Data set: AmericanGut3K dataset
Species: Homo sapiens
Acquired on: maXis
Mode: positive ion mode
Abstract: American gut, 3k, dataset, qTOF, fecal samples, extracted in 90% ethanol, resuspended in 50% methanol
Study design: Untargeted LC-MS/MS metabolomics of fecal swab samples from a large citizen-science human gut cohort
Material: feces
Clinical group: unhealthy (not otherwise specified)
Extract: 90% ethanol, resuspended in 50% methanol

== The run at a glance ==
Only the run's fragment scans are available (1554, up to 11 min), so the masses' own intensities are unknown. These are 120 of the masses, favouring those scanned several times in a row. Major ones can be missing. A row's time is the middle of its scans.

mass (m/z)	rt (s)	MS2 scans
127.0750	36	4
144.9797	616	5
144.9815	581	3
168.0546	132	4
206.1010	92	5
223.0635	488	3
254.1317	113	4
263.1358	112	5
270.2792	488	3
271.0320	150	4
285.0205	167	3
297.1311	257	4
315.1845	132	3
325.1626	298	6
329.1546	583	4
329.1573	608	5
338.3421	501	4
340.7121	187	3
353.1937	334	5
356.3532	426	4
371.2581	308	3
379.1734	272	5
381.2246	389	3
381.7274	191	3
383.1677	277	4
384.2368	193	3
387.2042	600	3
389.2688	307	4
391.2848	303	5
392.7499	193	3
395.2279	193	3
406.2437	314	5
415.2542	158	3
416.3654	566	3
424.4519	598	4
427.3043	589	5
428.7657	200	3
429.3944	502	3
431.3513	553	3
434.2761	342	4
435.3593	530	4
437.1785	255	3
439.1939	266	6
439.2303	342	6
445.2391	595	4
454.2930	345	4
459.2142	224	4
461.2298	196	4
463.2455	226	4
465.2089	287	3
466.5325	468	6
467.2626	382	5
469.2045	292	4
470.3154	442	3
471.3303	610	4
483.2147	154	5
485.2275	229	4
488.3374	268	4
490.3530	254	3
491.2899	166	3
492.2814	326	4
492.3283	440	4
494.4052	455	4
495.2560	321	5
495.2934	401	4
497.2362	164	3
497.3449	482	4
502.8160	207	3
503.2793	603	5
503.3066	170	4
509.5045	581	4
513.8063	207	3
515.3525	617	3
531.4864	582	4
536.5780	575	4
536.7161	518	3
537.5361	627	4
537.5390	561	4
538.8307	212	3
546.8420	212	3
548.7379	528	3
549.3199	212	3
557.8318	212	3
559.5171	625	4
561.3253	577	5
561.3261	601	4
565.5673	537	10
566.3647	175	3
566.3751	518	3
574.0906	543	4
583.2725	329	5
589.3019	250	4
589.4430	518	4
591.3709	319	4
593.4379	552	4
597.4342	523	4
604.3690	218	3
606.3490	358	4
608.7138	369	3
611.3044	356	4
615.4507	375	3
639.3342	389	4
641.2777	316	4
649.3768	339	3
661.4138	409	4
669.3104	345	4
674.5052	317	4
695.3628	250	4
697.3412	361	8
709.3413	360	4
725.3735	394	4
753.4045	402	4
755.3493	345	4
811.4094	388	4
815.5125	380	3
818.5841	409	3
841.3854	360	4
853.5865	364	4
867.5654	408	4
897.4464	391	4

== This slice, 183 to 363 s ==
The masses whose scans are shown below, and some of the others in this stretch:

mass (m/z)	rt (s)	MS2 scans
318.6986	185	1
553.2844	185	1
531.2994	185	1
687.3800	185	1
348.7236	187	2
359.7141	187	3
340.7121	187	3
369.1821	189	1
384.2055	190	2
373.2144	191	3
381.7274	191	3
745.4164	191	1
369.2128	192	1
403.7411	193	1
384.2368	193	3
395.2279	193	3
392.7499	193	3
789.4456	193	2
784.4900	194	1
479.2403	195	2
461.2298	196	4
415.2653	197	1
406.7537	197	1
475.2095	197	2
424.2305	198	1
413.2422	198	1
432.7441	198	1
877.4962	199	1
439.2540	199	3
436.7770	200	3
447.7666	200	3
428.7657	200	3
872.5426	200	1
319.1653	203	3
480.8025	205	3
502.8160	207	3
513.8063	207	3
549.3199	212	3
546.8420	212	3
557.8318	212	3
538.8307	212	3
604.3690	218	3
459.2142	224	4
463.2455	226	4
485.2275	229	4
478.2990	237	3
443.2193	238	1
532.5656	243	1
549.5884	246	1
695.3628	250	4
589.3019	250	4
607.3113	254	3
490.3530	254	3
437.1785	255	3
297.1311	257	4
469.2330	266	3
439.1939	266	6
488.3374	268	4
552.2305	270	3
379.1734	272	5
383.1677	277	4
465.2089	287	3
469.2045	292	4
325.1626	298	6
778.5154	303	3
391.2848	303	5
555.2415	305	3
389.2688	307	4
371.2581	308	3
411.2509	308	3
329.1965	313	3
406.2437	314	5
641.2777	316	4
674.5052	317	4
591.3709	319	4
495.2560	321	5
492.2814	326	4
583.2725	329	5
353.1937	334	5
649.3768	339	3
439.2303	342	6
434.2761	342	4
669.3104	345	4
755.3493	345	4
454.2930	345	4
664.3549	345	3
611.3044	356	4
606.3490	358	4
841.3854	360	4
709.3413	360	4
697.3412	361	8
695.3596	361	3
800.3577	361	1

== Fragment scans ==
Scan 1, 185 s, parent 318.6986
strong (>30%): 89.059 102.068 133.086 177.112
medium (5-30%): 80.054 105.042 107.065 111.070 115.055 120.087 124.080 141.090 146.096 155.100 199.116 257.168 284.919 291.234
By mass alone: 115.055 C9H7+, 89.059 C4H9O2+. Commonly read as 89.059 (polyethylene glycol unit), though other structures fit.

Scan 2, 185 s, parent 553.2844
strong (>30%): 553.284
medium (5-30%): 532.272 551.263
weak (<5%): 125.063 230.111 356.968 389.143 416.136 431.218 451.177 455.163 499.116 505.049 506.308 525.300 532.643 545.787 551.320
Best ion formula, uncertain: C23H46NaO13+. This ion alone may not settle the call.

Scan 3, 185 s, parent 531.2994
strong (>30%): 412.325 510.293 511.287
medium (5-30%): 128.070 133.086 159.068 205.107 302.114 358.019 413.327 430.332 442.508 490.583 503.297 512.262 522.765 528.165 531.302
The ion is C23H47O13+. This scan alone may not settle the call. Much of the strong signal is not assigned to this ion.

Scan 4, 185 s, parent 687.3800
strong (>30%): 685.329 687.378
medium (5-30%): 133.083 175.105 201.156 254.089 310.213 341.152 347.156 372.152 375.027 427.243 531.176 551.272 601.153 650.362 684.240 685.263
Best ion formula, uncertain: C29H60NaO16+. This ion alone may not settle the call.

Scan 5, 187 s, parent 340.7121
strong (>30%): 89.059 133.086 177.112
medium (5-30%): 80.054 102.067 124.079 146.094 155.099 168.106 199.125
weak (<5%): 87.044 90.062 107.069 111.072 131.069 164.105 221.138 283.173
By mass alone: 133.086 C6H13O3+, 89.059 C4H9O2+. Commonly read as 133.086 (polyethylene glycol unit), 89.059 (polyethylene glycol unit), though other structures fit.

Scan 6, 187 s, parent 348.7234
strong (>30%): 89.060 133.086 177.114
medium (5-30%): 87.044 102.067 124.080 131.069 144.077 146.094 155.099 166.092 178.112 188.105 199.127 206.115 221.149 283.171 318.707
By mass alone: 133.086 C6H13O3+, 89.060 C4H9O2+, 87.044 C4H7O2+. Commonly read as 133.086 (polyethylene glycol unit), 89.060 (polyethylene glycol unit), though other structures fit.

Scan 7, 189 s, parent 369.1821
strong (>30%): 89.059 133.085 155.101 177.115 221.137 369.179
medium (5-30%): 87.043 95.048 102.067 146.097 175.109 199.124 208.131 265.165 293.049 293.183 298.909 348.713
Likely formula C21H24N2O4 ([M+H]+, ion C21H25N2O4+). This scan alone may not settle the call.
Peak assignments: 87.043: C4H7O2+; 146.097: C10H12N+; 177.115: C11H15NO+•; 199.124: C13H15N2+ loss of C8H10O4; 369.179: C21H25N2O4+ (precursor)

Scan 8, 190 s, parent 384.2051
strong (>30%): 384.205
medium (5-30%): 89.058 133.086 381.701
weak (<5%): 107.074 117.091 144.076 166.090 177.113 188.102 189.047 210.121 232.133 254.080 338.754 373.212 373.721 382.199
By mass alone: 133.086 C6H13O3+, 117.091 C6H13O2+. Commonly read as 133.086 (polyethylene glycol unit), though other structures fit.

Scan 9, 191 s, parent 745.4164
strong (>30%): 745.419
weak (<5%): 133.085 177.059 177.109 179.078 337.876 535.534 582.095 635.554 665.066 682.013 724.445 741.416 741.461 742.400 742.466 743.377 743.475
Best ion formula, uncertain: C32H66NaO17+. This scan alone may not settle the call.

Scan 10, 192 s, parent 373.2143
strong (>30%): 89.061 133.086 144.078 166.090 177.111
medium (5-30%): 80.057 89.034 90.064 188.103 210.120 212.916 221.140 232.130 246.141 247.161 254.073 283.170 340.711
Probably not a sample metabolite as such: magnesium adduct ion, MgC11H33N4O8+.

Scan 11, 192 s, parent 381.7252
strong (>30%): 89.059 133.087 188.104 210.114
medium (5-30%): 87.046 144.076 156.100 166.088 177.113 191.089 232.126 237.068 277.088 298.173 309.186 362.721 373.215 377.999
By mass alone: 144.076 C5H10N3O2+, 89.059 C4H9O2+. Commonly read as 89.059 (polyethylene glycol unit), though other structures fit.

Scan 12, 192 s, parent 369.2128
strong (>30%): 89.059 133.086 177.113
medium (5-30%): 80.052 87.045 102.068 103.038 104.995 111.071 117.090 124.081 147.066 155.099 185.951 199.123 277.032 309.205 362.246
By mass alone: 133.086 C6H13O3+, 89.059 C4H9O2+. Commonly read as 133.086 (polyethylene glycol unit), 89.059 (polyethylene glycol unit), though other structures fit.

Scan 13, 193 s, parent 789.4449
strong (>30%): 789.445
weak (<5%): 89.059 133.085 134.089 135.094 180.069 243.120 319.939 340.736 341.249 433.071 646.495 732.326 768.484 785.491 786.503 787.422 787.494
Best ion formula, uncertain: C34H70NaO18+. This ion alone may not settle the call.

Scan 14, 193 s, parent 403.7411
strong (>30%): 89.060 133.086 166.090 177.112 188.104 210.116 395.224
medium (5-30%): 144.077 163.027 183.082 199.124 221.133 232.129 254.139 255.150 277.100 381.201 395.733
By mass alone: 133.086 C6H13O3+, 89.060 C4H9O2+. Commonly read as 133.086 (polyethylene glycol unit), 89.060 (polyethylene glycol unit), though other structures fit.

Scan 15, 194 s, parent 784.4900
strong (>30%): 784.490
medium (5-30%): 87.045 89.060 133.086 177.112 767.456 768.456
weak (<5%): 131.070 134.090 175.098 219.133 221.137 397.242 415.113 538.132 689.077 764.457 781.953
[M+NH4]+ of C34H70O18, probably HO-PEG17-OH, OCCOCCOCCOCCOCCOCCOCCOCCOCCOCCOCCOCCOCCOCCOCCOCCOCCO. Class: Organooxygen compounds.
Chance of each structure for C34H70O18 [M+NH4]+: HO-PEG17-OH, OCCOCCOCCOCCOCCOCCOCCOCCOCCOCCOCCOCCOCCOCCOCCOCCOCCO 77%; something else 23%
Peak assignments: 89.060: C4H9O2+ from *CCOCCO; 131.070: C6H11O3+; 133.086: C6H13O3+ from *CCOCCOCCO; 175.098: C11H13NO+•; 177.112: C8H17O4+ from *CCOCCOCCOCCO; 221.137: C10H21O5+ from *CCOCCOCCOCCOCCO; 397.242: C18H37O9+ from *CCOCCOCCOCCOCCOCCOCCOCCOCCO; 784.490: C34H74NO18+ (precursor)

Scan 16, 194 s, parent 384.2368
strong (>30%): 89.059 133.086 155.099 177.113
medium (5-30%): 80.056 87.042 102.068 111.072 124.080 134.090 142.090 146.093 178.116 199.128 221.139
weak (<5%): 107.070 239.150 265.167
Best ion formula, uncertain: C20H34NO6+. This scan alone may not settle the call.
Peak assignments: 89.059: C4H9O2+; 133.086: C6H13O3+; 177.113: C8H17O4+; 221.139: C10H21O5+ loss of C10H13NO

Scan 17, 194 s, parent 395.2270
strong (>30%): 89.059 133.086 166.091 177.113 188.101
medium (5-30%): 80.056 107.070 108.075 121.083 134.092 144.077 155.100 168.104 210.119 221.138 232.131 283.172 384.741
By mass alone: 107.070 C4H11O3+, 89.059 C4H9O2+. Commonly read as 89.059 (polyethylene glycol unit), though other structures fit.

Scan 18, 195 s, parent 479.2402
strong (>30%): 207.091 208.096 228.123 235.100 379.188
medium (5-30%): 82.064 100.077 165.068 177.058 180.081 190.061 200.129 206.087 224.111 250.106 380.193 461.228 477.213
Likely formula C25H30N6O4 ([M+H]+, ion C25H31N6O4+). This scan alone may not settle the call.
Peak assignments: 82.064: C5H8N+; 177.058: C13H7N+•; 180.081: C13H10N+; 190.061: C9H8N3O2+; 200.129: C13H16N2+•; 206.087: C5H12N5O4+; 207.091: C14H11N2+; 235.100: C16H13NO+•; 461.228: C25H29N6O3+ loss of H2O

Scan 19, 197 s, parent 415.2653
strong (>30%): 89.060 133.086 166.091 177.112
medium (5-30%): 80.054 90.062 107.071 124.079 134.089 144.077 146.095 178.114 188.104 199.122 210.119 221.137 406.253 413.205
By mass alone: 107.071 C4H11O3+, 89.060 C4H9O2+. Commonly read as 89.060 (polyethylene glycol unit), though other structures fit.

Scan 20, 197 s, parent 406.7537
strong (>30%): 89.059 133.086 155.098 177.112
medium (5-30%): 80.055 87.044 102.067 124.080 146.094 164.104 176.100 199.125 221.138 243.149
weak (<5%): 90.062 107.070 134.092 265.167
By mass alone: 133.086 C6H13O3+, 89.059 C4H9O2+, 87.044 C4H7O2+. Commonly read as 133.086 (polyethylene glycol unit), 89.059 (polyethylene glycol unit), though other structures fit.

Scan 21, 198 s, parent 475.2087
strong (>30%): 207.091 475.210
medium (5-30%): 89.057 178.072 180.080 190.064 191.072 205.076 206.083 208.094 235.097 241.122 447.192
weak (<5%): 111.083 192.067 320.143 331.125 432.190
Best ion formula, uncertain: C25H27N6O4+.
Chance of each structure for C25H26N6O4 [M+H]+: CCCCc1nc(CO)c(CC(=O)O)c(=O)n1Cc1ccc(-c2ccccc2-c2nn[nH]n2)cc1 (in silico) 5%; CCCCc1c(C(=O)O)n(C(=O)CC)c(=O)n1Cc1ccc(-c2ccccc2-c2nn[nH]n2)cc1 4%; CCCC(=O)n1c(C(=O)O)c(CCC)n(Cc2ccc(-c3ccccc3-c3nn[nH]n3)cc2)c1=O 4%; something else 87%
Peak assignments: 178.072: C7H8N5O+; 180.080: C13H10N+; 190.064: C14H8N+; 191.072: C14H9N+•; 205.076: C14H9N2+; 207.091: C14H11N2+; 241.122: C16H17O2+; 447.192: C24H25N5O4+•; 475.210: C25H27N6O4+ (precursor)

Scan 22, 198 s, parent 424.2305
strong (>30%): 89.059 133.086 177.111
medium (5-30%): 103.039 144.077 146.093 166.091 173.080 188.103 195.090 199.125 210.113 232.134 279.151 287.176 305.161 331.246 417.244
Probably not a sample metabolite as such: magnesium adduct ion, MgC16H37N4O5Cl+.

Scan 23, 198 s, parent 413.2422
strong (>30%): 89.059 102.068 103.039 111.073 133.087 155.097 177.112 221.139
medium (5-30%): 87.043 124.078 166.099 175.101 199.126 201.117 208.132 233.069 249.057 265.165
Probably not a sample metabolite as such: magnesium adduct ion, MgC15H39N3O6S+.

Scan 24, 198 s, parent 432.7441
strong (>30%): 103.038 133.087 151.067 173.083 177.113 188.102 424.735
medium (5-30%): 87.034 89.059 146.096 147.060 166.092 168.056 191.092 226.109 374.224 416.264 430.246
By mass alone: 146.096 C10H12N+, 103.038 C4H7O3+, 89.059 C4H9O2+. Commonly read as 89.059 (polyethylene glycol unit), though other structures fit.

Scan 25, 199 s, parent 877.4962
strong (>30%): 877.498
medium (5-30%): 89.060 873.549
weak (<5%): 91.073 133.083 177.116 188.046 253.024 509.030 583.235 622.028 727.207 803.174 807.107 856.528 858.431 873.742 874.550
Best ion formula, uncertain: C38H78NaO20+. This ion alone may not settle the call.

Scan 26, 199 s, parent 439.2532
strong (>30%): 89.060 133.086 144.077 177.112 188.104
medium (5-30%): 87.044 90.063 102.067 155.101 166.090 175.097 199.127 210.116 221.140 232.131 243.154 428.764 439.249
By mass alone: 133.086 C6H13O3+, 89.060 C4H9O2+, 87.044 C4H7O2+. Commonly read as 133.086 (polyethylene glycol unit), 89.060 (polyethylene glycol unit), though other structures fit.

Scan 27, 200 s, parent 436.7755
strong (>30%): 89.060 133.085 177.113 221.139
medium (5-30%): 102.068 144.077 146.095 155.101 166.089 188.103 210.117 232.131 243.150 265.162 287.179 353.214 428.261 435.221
By mass alone: 89.060 C4H9O2+. Commonly read as 89.060 (polyethylene glycol unit), though other structures fit.

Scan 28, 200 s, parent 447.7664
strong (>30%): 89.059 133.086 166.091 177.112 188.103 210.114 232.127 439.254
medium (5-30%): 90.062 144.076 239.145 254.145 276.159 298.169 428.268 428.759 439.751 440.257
By mass alone: 144.076 C5H10N3O2+, 89.059 C4H9O2+. Commonly read as 89.059 (polyethylene glycol unit), though other structures fit.

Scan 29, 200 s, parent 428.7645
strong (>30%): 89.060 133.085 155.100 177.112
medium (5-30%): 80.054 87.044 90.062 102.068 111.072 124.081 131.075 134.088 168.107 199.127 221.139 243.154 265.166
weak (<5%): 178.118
By mass alone: 89.060 C4H9O2+, 87.044 C4H7O2+. Commonly read as 89.060 (polyethylene glycol unit), though other structures fit.

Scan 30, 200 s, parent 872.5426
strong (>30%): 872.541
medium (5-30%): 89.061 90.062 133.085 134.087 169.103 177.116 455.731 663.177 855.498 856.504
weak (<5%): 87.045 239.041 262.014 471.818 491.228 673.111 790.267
Best ion formula, uncertain: C38H82NO20+. This scan alone may not settle the call.

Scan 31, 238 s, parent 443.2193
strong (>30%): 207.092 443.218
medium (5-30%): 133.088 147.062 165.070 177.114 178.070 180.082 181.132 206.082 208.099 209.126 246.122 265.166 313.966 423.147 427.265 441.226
Best ion formula, uncertain: C25H27N6O2+.
Chance of each structure: CCCCc1nc2c(n1Cc1ccc(-c3ccccc3-c3nn[nH]n3)cc1)C(=O)OC2(C)C as [M+H]+ (in silico) 10%; CCCc1nc(C(C)(C)O)c(C(=O)OC)n1Cc1ccc(-c2ccccc2-c2nn[nH]n2)cc1 as [M+H-H2O]+ 6%; something else 84%
Peak assignments: 165.070: C13H9+; 207.092: C14H11N2+; 208.099: C14H12N2+•; 246.122: C13H16N3O2+ loss of C12H11N3; 265.166: C13H21N4O2+ loss of C12H6N2; 443.218: C25H27N6O2+ (precursor)

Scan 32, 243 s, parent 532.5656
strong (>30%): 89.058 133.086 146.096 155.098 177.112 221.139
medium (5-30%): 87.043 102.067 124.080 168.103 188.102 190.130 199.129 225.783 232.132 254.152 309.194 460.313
By mass alone: 146.096 C10H12N+, 133.086 C6H13O3+, 87.043 C4H7O2+. Commonly read as 133.086 (polyethylene glycol unit), though other structures fit.

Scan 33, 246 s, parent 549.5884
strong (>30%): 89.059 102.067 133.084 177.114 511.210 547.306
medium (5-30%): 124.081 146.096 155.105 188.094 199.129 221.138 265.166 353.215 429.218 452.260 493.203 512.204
By mass alone: 146.096 C10H12N+, 89.059 C4H9O2+. Commonly read as 89.059 (polyethylene glycol unit), though other structures fit.

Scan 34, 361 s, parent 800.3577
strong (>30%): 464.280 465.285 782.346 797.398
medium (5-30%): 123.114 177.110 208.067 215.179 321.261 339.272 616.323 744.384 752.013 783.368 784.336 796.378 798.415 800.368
Neutral losses: H2O to 782.346.

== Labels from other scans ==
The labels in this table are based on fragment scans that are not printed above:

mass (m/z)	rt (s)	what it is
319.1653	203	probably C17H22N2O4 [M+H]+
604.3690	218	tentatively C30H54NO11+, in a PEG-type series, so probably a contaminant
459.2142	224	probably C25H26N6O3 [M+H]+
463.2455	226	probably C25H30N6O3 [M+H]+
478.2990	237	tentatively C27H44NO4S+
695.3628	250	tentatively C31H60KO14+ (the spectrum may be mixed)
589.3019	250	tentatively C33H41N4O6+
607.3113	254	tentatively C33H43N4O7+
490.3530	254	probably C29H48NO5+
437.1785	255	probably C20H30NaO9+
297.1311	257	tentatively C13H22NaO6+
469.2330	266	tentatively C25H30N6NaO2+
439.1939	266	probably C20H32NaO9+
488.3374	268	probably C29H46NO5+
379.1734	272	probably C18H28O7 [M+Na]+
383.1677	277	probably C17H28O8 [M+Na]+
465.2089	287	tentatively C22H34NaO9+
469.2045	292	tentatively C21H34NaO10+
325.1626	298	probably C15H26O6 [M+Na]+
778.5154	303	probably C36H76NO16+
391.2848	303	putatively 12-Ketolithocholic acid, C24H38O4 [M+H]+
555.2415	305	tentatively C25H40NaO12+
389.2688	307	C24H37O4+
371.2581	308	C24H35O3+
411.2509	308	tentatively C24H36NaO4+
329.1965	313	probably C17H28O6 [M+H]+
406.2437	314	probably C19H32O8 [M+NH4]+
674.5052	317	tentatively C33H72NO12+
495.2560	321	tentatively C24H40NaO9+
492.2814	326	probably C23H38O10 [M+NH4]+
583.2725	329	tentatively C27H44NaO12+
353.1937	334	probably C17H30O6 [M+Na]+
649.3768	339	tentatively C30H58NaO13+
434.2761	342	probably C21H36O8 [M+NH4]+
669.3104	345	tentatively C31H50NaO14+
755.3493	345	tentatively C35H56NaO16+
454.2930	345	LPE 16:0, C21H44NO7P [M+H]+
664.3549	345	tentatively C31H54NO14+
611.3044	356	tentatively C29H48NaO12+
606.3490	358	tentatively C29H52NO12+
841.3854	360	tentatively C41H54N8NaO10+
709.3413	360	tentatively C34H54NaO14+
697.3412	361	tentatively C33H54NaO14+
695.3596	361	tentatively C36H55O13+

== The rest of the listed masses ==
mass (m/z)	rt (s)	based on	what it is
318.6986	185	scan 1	unknown
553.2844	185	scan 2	tentatively C23H46NaO13+
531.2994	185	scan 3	probably C23H47O13+ (the spectrum may be mixed)
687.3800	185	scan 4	tentatively C29H60NaO16+
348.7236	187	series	likely an ethoxylated polymer, one of a series 44.026 Da apart in neutral mass
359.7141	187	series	likely an ethoxylated polymer, one of a series 44.026 Da apart in neutral mass
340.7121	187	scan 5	unknown
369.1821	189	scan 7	probably C21H24N2O4 [M+H]+
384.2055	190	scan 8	unknown
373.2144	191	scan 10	probably a magnesium adduct ion
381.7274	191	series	likely an ethoxylated polymer, one of a series 44.026 Da apart in neutral mass
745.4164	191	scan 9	tentatively C32H66NaO17+
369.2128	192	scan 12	unknown
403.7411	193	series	likely an ethoxylated polymer, one of a series 44.026 Da apart in neutral mass
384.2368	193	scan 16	tentatively C20H34NO6+
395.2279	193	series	likely an ethoxylated polymer, one of a series 44.026 Da apart in neutral mass
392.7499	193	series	likely an ethoxylated polymer, one of a series 44.026 Da apart in neutral mass
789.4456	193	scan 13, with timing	probably [M+Na]+ of the molecule that gives 784.4900 (likely HO-PEG17-OH), usually a lab contaminant
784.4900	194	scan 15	likely HO-PEG17-OH, C34H70O18 [M+NH4]+, usually a lab contaminant
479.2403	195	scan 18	probably C25H30N6O4 [M+H]+
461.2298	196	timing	probably [M+H-H2O]+ of the molecule that gives 479.2403 (C25H30N6O4)
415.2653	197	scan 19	unknown
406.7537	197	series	likely an ethoxylated polymer, one of a series 44.026 Da apart in neutral mass
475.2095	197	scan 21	tentatively C25H27N6O4+
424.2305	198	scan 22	probably a magnesium adduct ion
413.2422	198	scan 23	probably a magnesium adduct ion
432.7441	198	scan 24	unknown
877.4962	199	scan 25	tentatively C38H78NaO20+
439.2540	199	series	likely an ethoxylated polymer, one of a series 44.026 Da apart in neutral mass
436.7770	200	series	likely an ethoxylated polymer, one of a series 44.026 Da apart in neutral mass
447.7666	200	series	likely an ethoxylated polymer, one of a series 44.026 Da apart in neutral mass
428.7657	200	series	likely an ethoxylated polymer, one of a series 44.026 Da apart in neutral mass
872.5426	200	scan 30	tentatively C38H82NO20+
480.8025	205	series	likely an ethoxylated polymer, one of a series 44.026 Da apart in neutral mass
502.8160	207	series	likely an ethoxylated polymer, one of a series 44.026 Da apart in neutral mass
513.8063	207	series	likely an ethoxylated polymer, one of a series 44.026 Da apart in neutral mass
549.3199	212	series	likely an ethoxylated polymer, one of a series 44.026 Da apart in neutral mass
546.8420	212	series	likely an ethoxylated polymer, one of a series 44.026 Da apart in neutral mass
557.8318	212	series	likely an ethoxylated polymer, one of a series 44.026 Da apart in neutral mass
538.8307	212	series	likely an ethoxylated polymer, one of a series 44.026 Da apart in neutral mass
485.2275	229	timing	probably [M+Na]+ of the molecule that gives 463.2455 (C25H30N6O3)
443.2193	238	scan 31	tentatively C25H27N6O2+
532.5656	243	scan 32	unknown
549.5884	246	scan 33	unknown
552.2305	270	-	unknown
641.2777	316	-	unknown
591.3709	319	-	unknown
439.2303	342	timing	probably [M+Na]+ of the molecule that gives 434.2761 (C21H36O8)
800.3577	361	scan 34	unknown

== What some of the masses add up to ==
- At 194 s, 2 masses probably come from one molecule, likely HO-PEG17-OH (C34H70O18), usually a lab contaminant: 784.4900 [M+NH4]+ and 789.4456 [M+Na]+.
- At 195 s, 2 masses probably come from one molecule, C25H30N6O4: 479.2403 [M+H]+ and 461.2298 [M+H-H2O]+.
- At 226 s, 2 masses probably come from one molecule, C25H30N6O3: 463.2455 [M+H]+ and 485.2275 [M+Na]+.
- At 342 s, 2 masses probably come from one molecule, C21H36O8: 434.2761 [M+NH4]+ and 439.2303 [M+Na]+.